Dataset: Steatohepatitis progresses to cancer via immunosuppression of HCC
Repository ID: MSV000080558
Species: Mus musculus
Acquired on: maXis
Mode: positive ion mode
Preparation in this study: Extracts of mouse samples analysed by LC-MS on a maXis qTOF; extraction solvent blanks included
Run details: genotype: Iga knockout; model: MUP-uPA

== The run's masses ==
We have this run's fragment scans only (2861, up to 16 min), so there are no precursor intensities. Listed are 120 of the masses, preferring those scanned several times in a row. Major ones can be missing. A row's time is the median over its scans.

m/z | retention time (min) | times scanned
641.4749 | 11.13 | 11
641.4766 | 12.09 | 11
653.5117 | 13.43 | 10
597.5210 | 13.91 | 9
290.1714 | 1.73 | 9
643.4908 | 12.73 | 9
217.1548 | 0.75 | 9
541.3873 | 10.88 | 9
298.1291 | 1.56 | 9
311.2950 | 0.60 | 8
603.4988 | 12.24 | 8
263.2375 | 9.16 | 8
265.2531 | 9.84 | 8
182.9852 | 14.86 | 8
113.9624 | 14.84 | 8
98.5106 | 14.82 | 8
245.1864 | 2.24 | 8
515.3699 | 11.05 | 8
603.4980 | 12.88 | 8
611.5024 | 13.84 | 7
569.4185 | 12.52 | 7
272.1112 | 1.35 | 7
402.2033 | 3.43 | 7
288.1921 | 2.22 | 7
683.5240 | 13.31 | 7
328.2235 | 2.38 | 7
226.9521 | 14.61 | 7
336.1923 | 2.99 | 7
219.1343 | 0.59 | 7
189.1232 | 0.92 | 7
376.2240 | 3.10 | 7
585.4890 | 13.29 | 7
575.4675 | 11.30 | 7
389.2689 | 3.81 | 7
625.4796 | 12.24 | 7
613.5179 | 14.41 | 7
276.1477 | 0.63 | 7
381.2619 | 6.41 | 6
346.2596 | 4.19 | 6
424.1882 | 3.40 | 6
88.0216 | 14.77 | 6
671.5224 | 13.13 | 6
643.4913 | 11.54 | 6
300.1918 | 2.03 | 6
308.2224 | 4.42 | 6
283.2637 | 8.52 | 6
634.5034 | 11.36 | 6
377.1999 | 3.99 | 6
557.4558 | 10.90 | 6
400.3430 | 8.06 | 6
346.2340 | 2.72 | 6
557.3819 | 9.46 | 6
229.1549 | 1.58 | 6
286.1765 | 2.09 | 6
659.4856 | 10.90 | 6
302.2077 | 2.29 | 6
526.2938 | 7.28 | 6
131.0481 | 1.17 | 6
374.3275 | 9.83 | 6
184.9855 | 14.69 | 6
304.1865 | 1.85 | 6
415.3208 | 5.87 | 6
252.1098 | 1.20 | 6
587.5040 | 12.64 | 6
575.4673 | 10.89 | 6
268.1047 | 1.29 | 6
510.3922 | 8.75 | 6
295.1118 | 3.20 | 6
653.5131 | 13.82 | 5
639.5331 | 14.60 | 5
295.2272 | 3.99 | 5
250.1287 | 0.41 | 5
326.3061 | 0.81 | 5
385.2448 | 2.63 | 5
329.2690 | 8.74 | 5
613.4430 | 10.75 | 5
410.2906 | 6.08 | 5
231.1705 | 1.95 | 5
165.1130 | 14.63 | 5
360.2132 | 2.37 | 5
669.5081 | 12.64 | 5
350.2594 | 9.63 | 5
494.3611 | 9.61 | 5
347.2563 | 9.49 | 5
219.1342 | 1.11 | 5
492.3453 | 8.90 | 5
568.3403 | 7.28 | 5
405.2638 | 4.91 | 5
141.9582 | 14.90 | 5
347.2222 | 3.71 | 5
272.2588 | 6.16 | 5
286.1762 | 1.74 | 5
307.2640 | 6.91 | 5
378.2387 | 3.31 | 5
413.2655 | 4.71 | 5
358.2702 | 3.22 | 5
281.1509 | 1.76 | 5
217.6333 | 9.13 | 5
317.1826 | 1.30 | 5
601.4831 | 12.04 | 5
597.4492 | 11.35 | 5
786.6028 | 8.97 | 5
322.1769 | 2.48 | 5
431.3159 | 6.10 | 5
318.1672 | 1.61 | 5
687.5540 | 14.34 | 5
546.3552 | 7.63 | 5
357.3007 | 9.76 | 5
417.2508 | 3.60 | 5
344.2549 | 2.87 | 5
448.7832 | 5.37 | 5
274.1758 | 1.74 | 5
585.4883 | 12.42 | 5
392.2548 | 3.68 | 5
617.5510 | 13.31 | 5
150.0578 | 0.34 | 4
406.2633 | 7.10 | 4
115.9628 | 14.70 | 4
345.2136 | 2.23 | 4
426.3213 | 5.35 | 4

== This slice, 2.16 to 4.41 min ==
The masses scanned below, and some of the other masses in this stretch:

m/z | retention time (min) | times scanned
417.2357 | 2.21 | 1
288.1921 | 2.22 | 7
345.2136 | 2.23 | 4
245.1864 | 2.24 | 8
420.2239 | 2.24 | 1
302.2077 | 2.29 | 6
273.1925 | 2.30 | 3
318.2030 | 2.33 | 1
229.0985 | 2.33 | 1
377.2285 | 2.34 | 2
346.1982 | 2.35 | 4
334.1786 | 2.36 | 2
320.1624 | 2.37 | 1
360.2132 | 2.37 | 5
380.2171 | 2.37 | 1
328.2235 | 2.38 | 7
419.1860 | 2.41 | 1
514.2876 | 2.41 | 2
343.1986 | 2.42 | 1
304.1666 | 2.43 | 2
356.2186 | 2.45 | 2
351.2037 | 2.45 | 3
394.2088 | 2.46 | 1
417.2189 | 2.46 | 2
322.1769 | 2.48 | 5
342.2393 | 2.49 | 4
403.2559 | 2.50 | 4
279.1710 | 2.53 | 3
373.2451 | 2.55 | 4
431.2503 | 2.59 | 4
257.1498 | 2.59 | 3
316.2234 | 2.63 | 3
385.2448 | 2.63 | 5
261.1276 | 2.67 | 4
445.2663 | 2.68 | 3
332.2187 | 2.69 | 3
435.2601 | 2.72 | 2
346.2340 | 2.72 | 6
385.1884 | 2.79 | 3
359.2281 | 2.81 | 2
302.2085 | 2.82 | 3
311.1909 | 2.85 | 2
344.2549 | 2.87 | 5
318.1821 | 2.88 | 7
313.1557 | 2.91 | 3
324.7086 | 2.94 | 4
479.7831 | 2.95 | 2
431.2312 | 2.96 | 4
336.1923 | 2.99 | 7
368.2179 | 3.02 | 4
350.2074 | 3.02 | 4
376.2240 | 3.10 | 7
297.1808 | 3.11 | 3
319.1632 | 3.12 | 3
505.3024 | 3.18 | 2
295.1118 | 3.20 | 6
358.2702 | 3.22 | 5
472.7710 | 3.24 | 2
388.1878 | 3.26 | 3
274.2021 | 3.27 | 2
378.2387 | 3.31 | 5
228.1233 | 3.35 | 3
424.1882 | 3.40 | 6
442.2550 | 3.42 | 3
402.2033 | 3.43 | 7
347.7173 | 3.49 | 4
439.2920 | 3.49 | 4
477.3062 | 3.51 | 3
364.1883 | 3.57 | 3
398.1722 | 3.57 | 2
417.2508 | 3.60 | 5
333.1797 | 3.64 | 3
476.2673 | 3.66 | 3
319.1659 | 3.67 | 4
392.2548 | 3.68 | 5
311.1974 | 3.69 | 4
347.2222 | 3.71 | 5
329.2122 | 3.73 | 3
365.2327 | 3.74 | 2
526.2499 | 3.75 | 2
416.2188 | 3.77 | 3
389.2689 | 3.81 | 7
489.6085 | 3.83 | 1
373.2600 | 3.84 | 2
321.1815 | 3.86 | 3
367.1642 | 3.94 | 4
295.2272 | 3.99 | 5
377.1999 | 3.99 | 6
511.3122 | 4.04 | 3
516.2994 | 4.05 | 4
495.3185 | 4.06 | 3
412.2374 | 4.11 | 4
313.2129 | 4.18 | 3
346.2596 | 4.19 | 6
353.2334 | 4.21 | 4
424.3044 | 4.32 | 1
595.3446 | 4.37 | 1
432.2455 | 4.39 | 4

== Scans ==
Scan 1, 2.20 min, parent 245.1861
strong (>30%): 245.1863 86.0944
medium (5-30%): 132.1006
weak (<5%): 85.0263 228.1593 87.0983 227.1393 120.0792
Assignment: Composition C12H25N2O3+; not identified further. This scan alone may not settle the call.

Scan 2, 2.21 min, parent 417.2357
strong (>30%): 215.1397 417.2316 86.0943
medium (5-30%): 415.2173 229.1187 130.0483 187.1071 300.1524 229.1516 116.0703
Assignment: C18H33N4O7+; most likely C18H32N4O7 as [M+H]+. No structure assigned.

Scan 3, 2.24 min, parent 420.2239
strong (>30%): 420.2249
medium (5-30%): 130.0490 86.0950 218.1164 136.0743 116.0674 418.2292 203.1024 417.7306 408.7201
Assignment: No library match. No formula scored well. Fragments with one fitting formula: 130.0490 C5H8NO3+.

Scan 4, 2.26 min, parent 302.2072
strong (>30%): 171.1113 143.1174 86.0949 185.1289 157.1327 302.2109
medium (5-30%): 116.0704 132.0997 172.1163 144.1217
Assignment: C14H28N3O4+; most likely C14H27N3O4 as [M+H]+. No structure assigned. This scan alone may not settle the call.
Assigned peaks: 116.0704 = C5H10NO2+; 143.1174 = C7H15N2O+; 157.1327 = C8H17N2O+; 171.1113 = C8H15N2O2+

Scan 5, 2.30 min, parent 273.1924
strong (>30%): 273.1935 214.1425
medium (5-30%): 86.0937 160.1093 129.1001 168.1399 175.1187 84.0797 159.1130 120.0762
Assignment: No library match. No formula scored well. Fragments with one fitting formula: 84.0797 C5H10N+. Often a marker: 84.0797 (lysine or pipecolate immonium); isomers are possible.

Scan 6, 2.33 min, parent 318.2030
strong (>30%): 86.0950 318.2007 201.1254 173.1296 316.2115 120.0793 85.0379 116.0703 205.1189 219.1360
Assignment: Tentative composition C14H28N3O5+. This scan alone may not settle the call.

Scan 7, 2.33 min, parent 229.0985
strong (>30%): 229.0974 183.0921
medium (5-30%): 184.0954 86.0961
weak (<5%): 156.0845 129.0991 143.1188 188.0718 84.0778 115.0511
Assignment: Tentative composition C13H13N2O2+. This scan alone may not settle the call.

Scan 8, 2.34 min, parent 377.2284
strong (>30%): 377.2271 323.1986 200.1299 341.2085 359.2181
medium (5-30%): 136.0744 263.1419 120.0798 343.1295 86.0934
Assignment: Tentative composition C17H33N2O7+. This scan alone may not settle the call.

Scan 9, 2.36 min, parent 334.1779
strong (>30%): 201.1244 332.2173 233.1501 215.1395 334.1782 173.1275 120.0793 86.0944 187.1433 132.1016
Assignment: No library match. No formula scored well. Fragments with one fitting formula: 132.1016 C6H14NO2+.

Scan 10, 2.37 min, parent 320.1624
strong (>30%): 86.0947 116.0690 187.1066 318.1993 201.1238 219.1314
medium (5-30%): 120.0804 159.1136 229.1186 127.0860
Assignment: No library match. No formula scored well. Fragments with one fitting formula: 127.0860 C6H11N2O+, 120.0804 C8H10N+. Often a marker: 120.0804 (phenylalanine immonium); isomers are possible.

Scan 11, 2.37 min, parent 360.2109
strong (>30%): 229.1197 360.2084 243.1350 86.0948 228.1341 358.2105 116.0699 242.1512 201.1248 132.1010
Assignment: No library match. No formula scored well. Fragments with one fitting formula: 116.0699 C5H10NO2+.

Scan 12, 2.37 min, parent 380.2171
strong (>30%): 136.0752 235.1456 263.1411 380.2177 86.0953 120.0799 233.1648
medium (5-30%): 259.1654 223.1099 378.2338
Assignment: Tentative composition C19H30N3O5+. This scan alone may not settle the call.
Assigned peaks: 86.0953 = C5H12N+; 120.0799 = C8H10N+; 136.0752 = C8H10NO+; 223.1099 = C16H15O+; 233.1648 = C14H21N2O+; 263.1411 = C17H17N3+•; 380.2177 = C19H30N3O5+ (precursor)
Chance of each structure for C19H29N3O5 [M+H]+: Leu-Phe-Thr, CC(C)CC(N)C(=O)NC(Cc1ccccc1)C(=O)NC(C(=O)O)C(C)O 0.05; Phe-Ile-Thr, CCC(C)C(NC(=O)C(N)Cc1ccccc1)C(=O)NC(C(=O)O)C(C)O 0.05; Phe-Leu-Thr, CC(C)CC(NC(=O)C(N)Cc1ccccc1)C(=O)NC(C(=O)O)C(C)O 0.04; Ile-Phe-Thr, CCC(C)C(N)C(=O)NC(Cc1ccccc1)C(=O)NC(C(=O)O)C(C)O 0.03; not listed 0.83

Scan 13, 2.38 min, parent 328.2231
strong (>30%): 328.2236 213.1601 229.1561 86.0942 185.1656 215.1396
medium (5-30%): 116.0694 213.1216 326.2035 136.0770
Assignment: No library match. No formula scored well. Fragments with one fitting formula: 116.0694 C5H10NO2+.

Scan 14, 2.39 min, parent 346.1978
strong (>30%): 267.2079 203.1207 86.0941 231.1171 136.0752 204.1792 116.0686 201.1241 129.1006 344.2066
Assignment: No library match. No formula scored well. Fragments with one fitting formula: 136.0752 C8H10NO+. Often a marker: 136.0752 (tyrosine immonium); isomers are possible.

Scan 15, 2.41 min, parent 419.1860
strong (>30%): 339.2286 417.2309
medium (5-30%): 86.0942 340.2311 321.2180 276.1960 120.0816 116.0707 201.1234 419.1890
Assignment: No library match. No formula scored well. Fragments with one fitting formula: 116.0707 C5H10NO2+.

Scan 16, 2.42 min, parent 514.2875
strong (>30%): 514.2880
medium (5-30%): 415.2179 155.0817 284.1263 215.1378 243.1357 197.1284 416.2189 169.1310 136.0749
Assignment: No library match. No formula scored well. Fragments with one fitting formula: 136.0749 C8H10NO+. Often a marker: 136.0749 (tyrosine immonium); isomers are possible.

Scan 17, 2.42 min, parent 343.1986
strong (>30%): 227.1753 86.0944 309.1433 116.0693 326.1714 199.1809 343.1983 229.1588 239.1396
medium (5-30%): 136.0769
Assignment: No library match. No formula scored well. Fragments with one fitting formula: 116.0693 C5H10NO2+.

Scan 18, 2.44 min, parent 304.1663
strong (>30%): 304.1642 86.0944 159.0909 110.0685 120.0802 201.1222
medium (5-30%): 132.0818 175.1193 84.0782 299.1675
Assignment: Tentative composition C16H22N3O3+.

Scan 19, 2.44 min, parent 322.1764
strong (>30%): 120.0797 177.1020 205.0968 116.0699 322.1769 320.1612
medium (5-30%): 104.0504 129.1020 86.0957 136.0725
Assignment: [M+H]+ of C16H23N3O4; a weak lead is Gly-Phe-Val, CC(C)C(NC(=O)C(Cc1ccccc1)NC(=O)CN)C(=O)O or something close to it.
Assigned peaks: 86.0957 = C5H12N+; 116.0699 = C5H10NO2+; 120.0797 = C8H10N+; 129.1020 = C6H13N2O+; 177.1020 = C10H13N2O+; 205.0968 = C11H13N2O2+; 322.1769 = C16H24N3O4+ (precursor)

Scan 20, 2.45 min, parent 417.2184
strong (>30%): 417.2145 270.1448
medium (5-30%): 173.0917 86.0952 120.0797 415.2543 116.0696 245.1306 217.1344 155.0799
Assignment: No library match. No formula scored well. Fragments with one fitting formula: 120.0797 C8H10N+, 116.0696 C5H10NO2+, 86.0952 C5H12N+. Often a marker: 120.0797 (phenylalanine immonium), 86.0952 (leucine or isoleucine immonium); isomers are possible.

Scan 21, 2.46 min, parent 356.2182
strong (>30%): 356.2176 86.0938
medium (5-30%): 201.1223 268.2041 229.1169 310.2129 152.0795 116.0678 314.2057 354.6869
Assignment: Tentative composition C17H30N3O5+. This scan alone may not settle the call.

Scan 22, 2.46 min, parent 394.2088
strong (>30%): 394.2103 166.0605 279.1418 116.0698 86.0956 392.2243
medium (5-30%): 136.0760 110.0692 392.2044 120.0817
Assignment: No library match. No formula scored well. Fragments with one fitting formula: 116.0698 C5H10NO2+, 86.0956 C5H12N+. Often a marker: 86.0956 (leucine or isoleucine immonium); isomers are possible.

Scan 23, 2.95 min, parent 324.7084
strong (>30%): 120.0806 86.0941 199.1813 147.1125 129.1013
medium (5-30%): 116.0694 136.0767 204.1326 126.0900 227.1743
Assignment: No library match. No formula scored well. Fragments with one fitting formula: 120.0806 C8H10N+, 116.0694 C5H10NO2+. Often a marker: 120.0806 (phenylalanine immonium); isomers are possible.

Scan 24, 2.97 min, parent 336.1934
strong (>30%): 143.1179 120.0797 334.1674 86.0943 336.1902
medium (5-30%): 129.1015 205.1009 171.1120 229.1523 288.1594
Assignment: Tentative composition C17H26N3O4+.
Assigned peaks: 120.0797 = C8H10N+; 129.1015 = C6H13N2O+; 143.1179 = C7H15N2O+; 171.1120 = C8H15N2O2+; 205.1009 = C16H13+; 336.1902 = C17H26N3O4+ (precursor)
Chance of each structure for C17H25N3O4 [M+H]+: Gly-Leu-Phe, CC(C)CC(NC(=O)CN)C(=O)NC(Cc1ccccc1)C(=O)O 0.31; Leu-Gly-Phe, CC(C)CC(N)C(=O)NCC(=O)NC(Cc1ccccc1)C(=O)O 0.08; Phe-Gly-Leu, CC(C)CC(NC(=O)CNC(=O)C(N)Cc1ccccc1)C(=O)O 0.04; not listed 0.57

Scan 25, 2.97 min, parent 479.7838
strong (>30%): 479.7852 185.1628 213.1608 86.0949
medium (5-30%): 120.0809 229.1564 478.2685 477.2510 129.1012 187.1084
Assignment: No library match. No formula scored well. Fragments with one fitting formula: 120.0809 C8H10N+. Often a marker: 120.0809 (phenylalanine immonium); isomers are possible.

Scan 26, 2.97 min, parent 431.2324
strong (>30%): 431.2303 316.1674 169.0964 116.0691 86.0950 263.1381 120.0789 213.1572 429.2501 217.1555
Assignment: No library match. No formula scored well. Fragments with one fitting formula: 169.0964 C8H13N2O2+.

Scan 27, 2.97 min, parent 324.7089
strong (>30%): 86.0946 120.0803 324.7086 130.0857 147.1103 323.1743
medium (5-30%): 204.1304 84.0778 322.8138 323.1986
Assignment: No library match. No formula scored well. Fragments with one fitting formula: 120.0803 C8H10N+. Often a marker: 120.0803 (phenylalanine immonium); isomers are possible.

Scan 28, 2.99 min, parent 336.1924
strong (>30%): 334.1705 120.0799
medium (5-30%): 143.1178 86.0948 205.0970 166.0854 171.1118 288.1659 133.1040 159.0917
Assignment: Tentative composition C17H26N3O4+.

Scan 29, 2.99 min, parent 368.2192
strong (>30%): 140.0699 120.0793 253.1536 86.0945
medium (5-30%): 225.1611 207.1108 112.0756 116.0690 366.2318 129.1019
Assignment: Tentative composition C18H30N3O5+.
Assigned peaks: 112.0756 = C6H10NO+; 120.0793 = C8H10N+; 129.1019 = C6H13N2O+; 140.0699 = C7H10NO2+; 253.1536 = C13H21N2O3+
Chance of each structure for C18H29N3O5 [M+H]+: CCC(C)C(NC(=O)C1CCCN1C(C)=O)C(=O)N1CCCC1C(=O)O (in silico) 0.05; CC(=O)N1CCCC1C(=O)NC(CC(C)C)C(=O)N1CCCC1C(=O)O (in silico) 0.05; not listed 0.90

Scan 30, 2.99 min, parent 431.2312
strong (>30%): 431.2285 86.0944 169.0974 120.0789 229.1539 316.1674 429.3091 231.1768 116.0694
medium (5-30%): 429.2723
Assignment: Tentative composition C22H31N4O5+. This scan alone may not settle the call.

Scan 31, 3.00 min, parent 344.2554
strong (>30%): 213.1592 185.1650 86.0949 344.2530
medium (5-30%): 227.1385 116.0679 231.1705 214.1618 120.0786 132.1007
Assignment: Composition C17H34N3O4+; not identified further. This scan alone may not settle the call.

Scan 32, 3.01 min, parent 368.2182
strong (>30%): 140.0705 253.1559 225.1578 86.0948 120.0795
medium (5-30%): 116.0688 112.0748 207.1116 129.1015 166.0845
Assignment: Tentative composition C18H30N3O5+. This scan alone may not settle the call.
Assigned peaks: 112.0748 = C6H10NO+; 120.0795 = C8H10N+; 129.1015 = C6H13N2O+; 140.0705 = C7H10NO2+; 166.0845 = C9H12NO2+; 207.1116 = C11H15N2O2+; 225.1578 = C12H21N2O2+; 253.1559 = C16H19N3+•
Chance of each structure for C18H29N3O5 [M+H]+: CCC(C)C(NC(=O)C1CCCN1C(C)=O)C(=O)N1CCCC1C(=O)O (in silico) 0.07; CC(=O)N1CCCC1C(=O)NC(CC(C)C)C(=O)N1CCCC1C(=O)O (in silico) 0.05; not listed 0.88

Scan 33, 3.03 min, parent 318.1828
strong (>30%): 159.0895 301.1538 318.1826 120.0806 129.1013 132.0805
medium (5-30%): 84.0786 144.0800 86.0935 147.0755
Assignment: Tentative composition C17H24N3O3+. Likely class: Carboxylic acids and derivatives.
Assigned peaks: 120.0806 = C8H10N+; 129.1013 = C6H13N2O+; 132.0805 = C9H10N+; 144.0800 = C10H10N+; 147.0755 = C5H11N2O3+; 301.1538 = C17H21N2O3+ (loss of NH3); 318.1826 = C17H24N3O3+ (precursor)
Chance of each structure for C17H23N3O3 [M+H]+: tryptophylisoleucine, CCC(C)C(NC(=O)C(N)Cc1c[nH]c2ccccc12)C(=O)O 0.38; CC(C)CC(NC(=O)C(N)Cc1c[nH]c2ccccc12)C(=O)O 0.07; not listed 0.55

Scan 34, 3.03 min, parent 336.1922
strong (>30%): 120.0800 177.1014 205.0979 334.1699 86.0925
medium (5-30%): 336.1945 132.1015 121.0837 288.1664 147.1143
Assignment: C17H26N3O4+; most likely C17H25N3O4 as [M+H]+. No structure assigned. This scan alone may not settle the call.
Assigned peaks: 120.0800 = C8H10N+; 132.1015 = C6H14NO2+; 177.1014 = C10H13N2O+
Chance of each structure for C17H25N3O4 [M+H]+: Phe-Gly-Leu, CC(C)CC(NC(=O)CNC(=O)C(N)Cc1ccccc1)C(=O)O 0.11; Gly-Phe-Leu, CC(C)CC(NC(=O)C(Cc1ccccc1)NC(=O)CN)C(=O)O 0.11; Leu-Gly-Phe, CC(C)CC(N)C(=O)NCC(=O)NC(Cc1ccccc1)C(=O)O 0.07; Phe-Gly-Ile, CCC(C)C(NC(=O)CNC(=O)C(N)Cc1ccccc1)C(=O)O 0.05; Gly-Phe-Ile, CCC(C)C(NC(=O)C(Cc1ccccc1)NC(=O)CN)C(=O)O 0.04; not listed 0.62

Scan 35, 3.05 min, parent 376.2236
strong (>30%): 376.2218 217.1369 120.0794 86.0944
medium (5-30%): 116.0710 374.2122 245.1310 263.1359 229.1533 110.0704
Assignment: Tentative composition C20H30N3O4+.

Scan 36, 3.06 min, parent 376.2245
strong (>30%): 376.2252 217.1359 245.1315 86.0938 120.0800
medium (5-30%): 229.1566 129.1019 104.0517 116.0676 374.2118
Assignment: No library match. No formula scored well. Fragments with one fitting formula: 129.1019 C6H13N2O+, 120.0800 C8H10N+. Often a marker: 120.0800 (phenylalanine immonium); isomers are possible.

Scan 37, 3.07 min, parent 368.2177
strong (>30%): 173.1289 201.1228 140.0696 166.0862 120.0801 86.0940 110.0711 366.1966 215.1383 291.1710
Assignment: C18H30N3O5+; most likely C18H29N3O5 as [M+H]+. No structure assigned. This scan alone may not settle the call.
Assigned peaks: 110.0711 = C5H8N3+; 120.0801 = C8H10N+; 140.0696 = C7H10NO2+; 166.0862 = C9H12NO2+; 201.1228 = C9H17N2O3+; 215.1383 = C10H19N2O3+

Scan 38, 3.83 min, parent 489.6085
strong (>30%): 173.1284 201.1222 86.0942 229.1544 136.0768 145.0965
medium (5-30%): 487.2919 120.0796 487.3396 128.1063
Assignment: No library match. No formula scored well. Fragments with one fitting formula: 145.0965 C6H13N2O2+, 128.1063 C7H14NO+, 120.0796 C8H10N+. Often a marker: 120.0796 (phenylalanine immonium); isomers are possible.

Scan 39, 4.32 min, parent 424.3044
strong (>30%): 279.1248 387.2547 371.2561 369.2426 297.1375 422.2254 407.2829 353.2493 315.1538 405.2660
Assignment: Tentative composition C24H42NO5+. This scan alone may not settle the call. Some main peaks are unassigned, so the spectrum may be mixed.

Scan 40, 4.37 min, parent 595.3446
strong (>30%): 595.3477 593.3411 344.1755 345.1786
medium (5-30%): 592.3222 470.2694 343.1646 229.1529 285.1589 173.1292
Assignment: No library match. No formula scored well.

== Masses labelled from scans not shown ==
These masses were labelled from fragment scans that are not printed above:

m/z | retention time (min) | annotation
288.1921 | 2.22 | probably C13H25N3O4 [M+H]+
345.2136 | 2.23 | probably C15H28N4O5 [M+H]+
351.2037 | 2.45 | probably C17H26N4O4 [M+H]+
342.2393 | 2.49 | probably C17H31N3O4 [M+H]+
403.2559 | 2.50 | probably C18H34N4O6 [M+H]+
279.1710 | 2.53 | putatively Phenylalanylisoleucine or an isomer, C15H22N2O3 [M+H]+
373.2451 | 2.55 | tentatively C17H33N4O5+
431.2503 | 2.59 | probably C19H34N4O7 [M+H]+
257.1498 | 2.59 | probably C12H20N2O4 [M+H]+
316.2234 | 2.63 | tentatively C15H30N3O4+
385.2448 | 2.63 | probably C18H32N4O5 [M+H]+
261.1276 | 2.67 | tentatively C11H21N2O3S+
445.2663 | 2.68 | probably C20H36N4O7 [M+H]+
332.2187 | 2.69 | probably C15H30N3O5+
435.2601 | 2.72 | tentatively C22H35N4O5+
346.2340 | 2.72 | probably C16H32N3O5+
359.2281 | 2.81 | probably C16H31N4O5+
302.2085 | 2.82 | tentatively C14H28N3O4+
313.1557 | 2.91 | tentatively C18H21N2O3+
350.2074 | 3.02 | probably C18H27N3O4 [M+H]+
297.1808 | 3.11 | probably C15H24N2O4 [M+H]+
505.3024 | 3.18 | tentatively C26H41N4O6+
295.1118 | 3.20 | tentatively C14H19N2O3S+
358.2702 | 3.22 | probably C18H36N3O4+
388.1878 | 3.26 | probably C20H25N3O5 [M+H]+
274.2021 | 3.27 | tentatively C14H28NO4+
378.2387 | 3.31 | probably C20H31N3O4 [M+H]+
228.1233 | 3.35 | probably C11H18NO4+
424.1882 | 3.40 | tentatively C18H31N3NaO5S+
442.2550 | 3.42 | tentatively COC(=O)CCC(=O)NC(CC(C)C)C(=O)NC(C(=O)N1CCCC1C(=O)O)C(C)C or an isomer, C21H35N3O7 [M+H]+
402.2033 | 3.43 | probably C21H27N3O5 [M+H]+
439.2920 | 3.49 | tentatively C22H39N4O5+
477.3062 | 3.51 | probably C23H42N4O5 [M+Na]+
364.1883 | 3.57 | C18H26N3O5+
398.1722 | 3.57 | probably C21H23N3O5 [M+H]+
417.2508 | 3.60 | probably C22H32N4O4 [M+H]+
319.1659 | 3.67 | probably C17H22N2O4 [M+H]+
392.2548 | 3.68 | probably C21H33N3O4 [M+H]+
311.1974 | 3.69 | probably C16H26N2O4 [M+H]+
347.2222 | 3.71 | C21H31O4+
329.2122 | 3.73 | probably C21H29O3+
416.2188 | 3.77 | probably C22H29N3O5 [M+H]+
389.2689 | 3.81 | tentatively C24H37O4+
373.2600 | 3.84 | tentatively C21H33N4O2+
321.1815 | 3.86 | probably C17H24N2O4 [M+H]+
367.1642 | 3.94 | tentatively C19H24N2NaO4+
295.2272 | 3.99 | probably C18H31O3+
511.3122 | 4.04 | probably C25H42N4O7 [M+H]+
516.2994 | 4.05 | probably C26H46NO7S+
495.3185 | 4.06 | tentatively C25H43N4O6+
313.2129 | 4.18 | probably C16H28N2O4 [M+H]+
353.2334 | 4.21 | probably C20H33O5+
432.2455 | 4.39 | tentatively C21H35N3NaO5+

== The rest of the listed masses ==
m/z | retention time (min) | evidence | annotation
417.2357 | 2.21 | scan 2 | probably C18H32N4O7 [M+H]+
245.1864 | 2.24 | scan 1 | probably C12H25N2O3+
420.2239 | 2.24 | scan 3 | unassigned
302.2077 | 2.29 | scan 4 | probably C14H27N3O4 [M+H]+
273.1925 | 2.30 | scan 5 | unassigned
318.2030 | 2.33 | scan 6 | tentatively C14H28N3O5+
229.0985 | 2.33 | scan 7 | tentatively C13H13N2O2+
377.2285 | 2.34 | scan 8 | tentatively C17H33N2O7+
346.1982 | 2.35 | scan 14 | unassigned
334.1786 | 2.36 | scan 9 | unassigned
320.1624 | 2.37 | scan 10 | unassigned
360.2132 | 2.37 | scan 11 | unassigned
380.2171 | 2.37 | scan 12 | tentatively C19H30N3O5+
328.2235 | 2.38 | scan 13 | unassigned
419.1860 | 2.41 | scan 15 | unassigned
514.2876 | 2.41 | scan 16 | unassigned
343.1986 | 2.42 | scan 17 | unassigned
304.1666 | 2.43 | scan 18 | tentatively C16H22N3O3+
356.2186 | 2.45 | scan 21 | tentatively C17H30N3O5+
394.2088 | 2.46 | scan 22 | unassigned
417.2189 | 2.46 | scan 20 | unassigned
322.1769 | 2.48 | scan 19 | tentatively Gly-Phe-Val or an isomer, C16H23N3O4 [M+H]+
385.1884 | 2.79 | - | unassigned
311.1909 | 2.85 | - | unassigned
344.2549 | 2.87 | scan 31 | probably C17H34N3O4+
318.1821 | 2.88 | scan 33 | tentatively C17H24N3O3+
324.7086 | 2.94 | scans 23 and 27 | unassigned
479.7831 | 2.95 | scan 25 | unassigned
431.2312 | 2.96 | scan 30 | tentatively C22H31N4O5+
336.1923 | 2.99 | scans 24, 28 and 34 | probably C17H25N3O4 [M+H]+
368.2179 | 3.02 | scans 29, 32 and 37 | probably C18H29N3O5 [M+H]+
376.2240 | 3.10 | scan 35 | tentatively C20H30N3O4+
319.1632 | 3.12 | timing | probably [M+Na]+ of the molecule that gives 297.1808 (C15H24N2O4)
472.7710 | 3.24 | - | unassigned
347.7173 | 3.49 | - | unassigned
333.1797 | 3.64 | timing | probably [M+Na]+ of the molecule that gives 311.1974 (C16H26N2O4)
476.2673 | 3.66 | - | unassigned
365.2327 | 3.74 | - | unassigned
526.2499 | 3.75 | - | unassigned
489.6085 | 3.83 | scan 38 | unassigned
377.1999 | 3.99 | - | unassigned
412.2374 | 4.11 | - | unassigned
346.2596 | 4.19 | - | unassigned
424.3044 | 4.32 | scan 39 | tentatively C24H42NO5+ (the spectrum may be mixed)
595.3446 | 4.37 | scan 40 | unassigned

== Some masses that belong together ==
- At 3.11 min, 2 masses probably come from one molecule, C15H24N2O4: 297.1808 [M+H]+ and 319.1632 [M+Na]+.
- At 3.69 min, 2 masses probably come from one molecule, C16H26N2O4: 311.1974 [M+H]+ and 333.1797 [M+Na]+.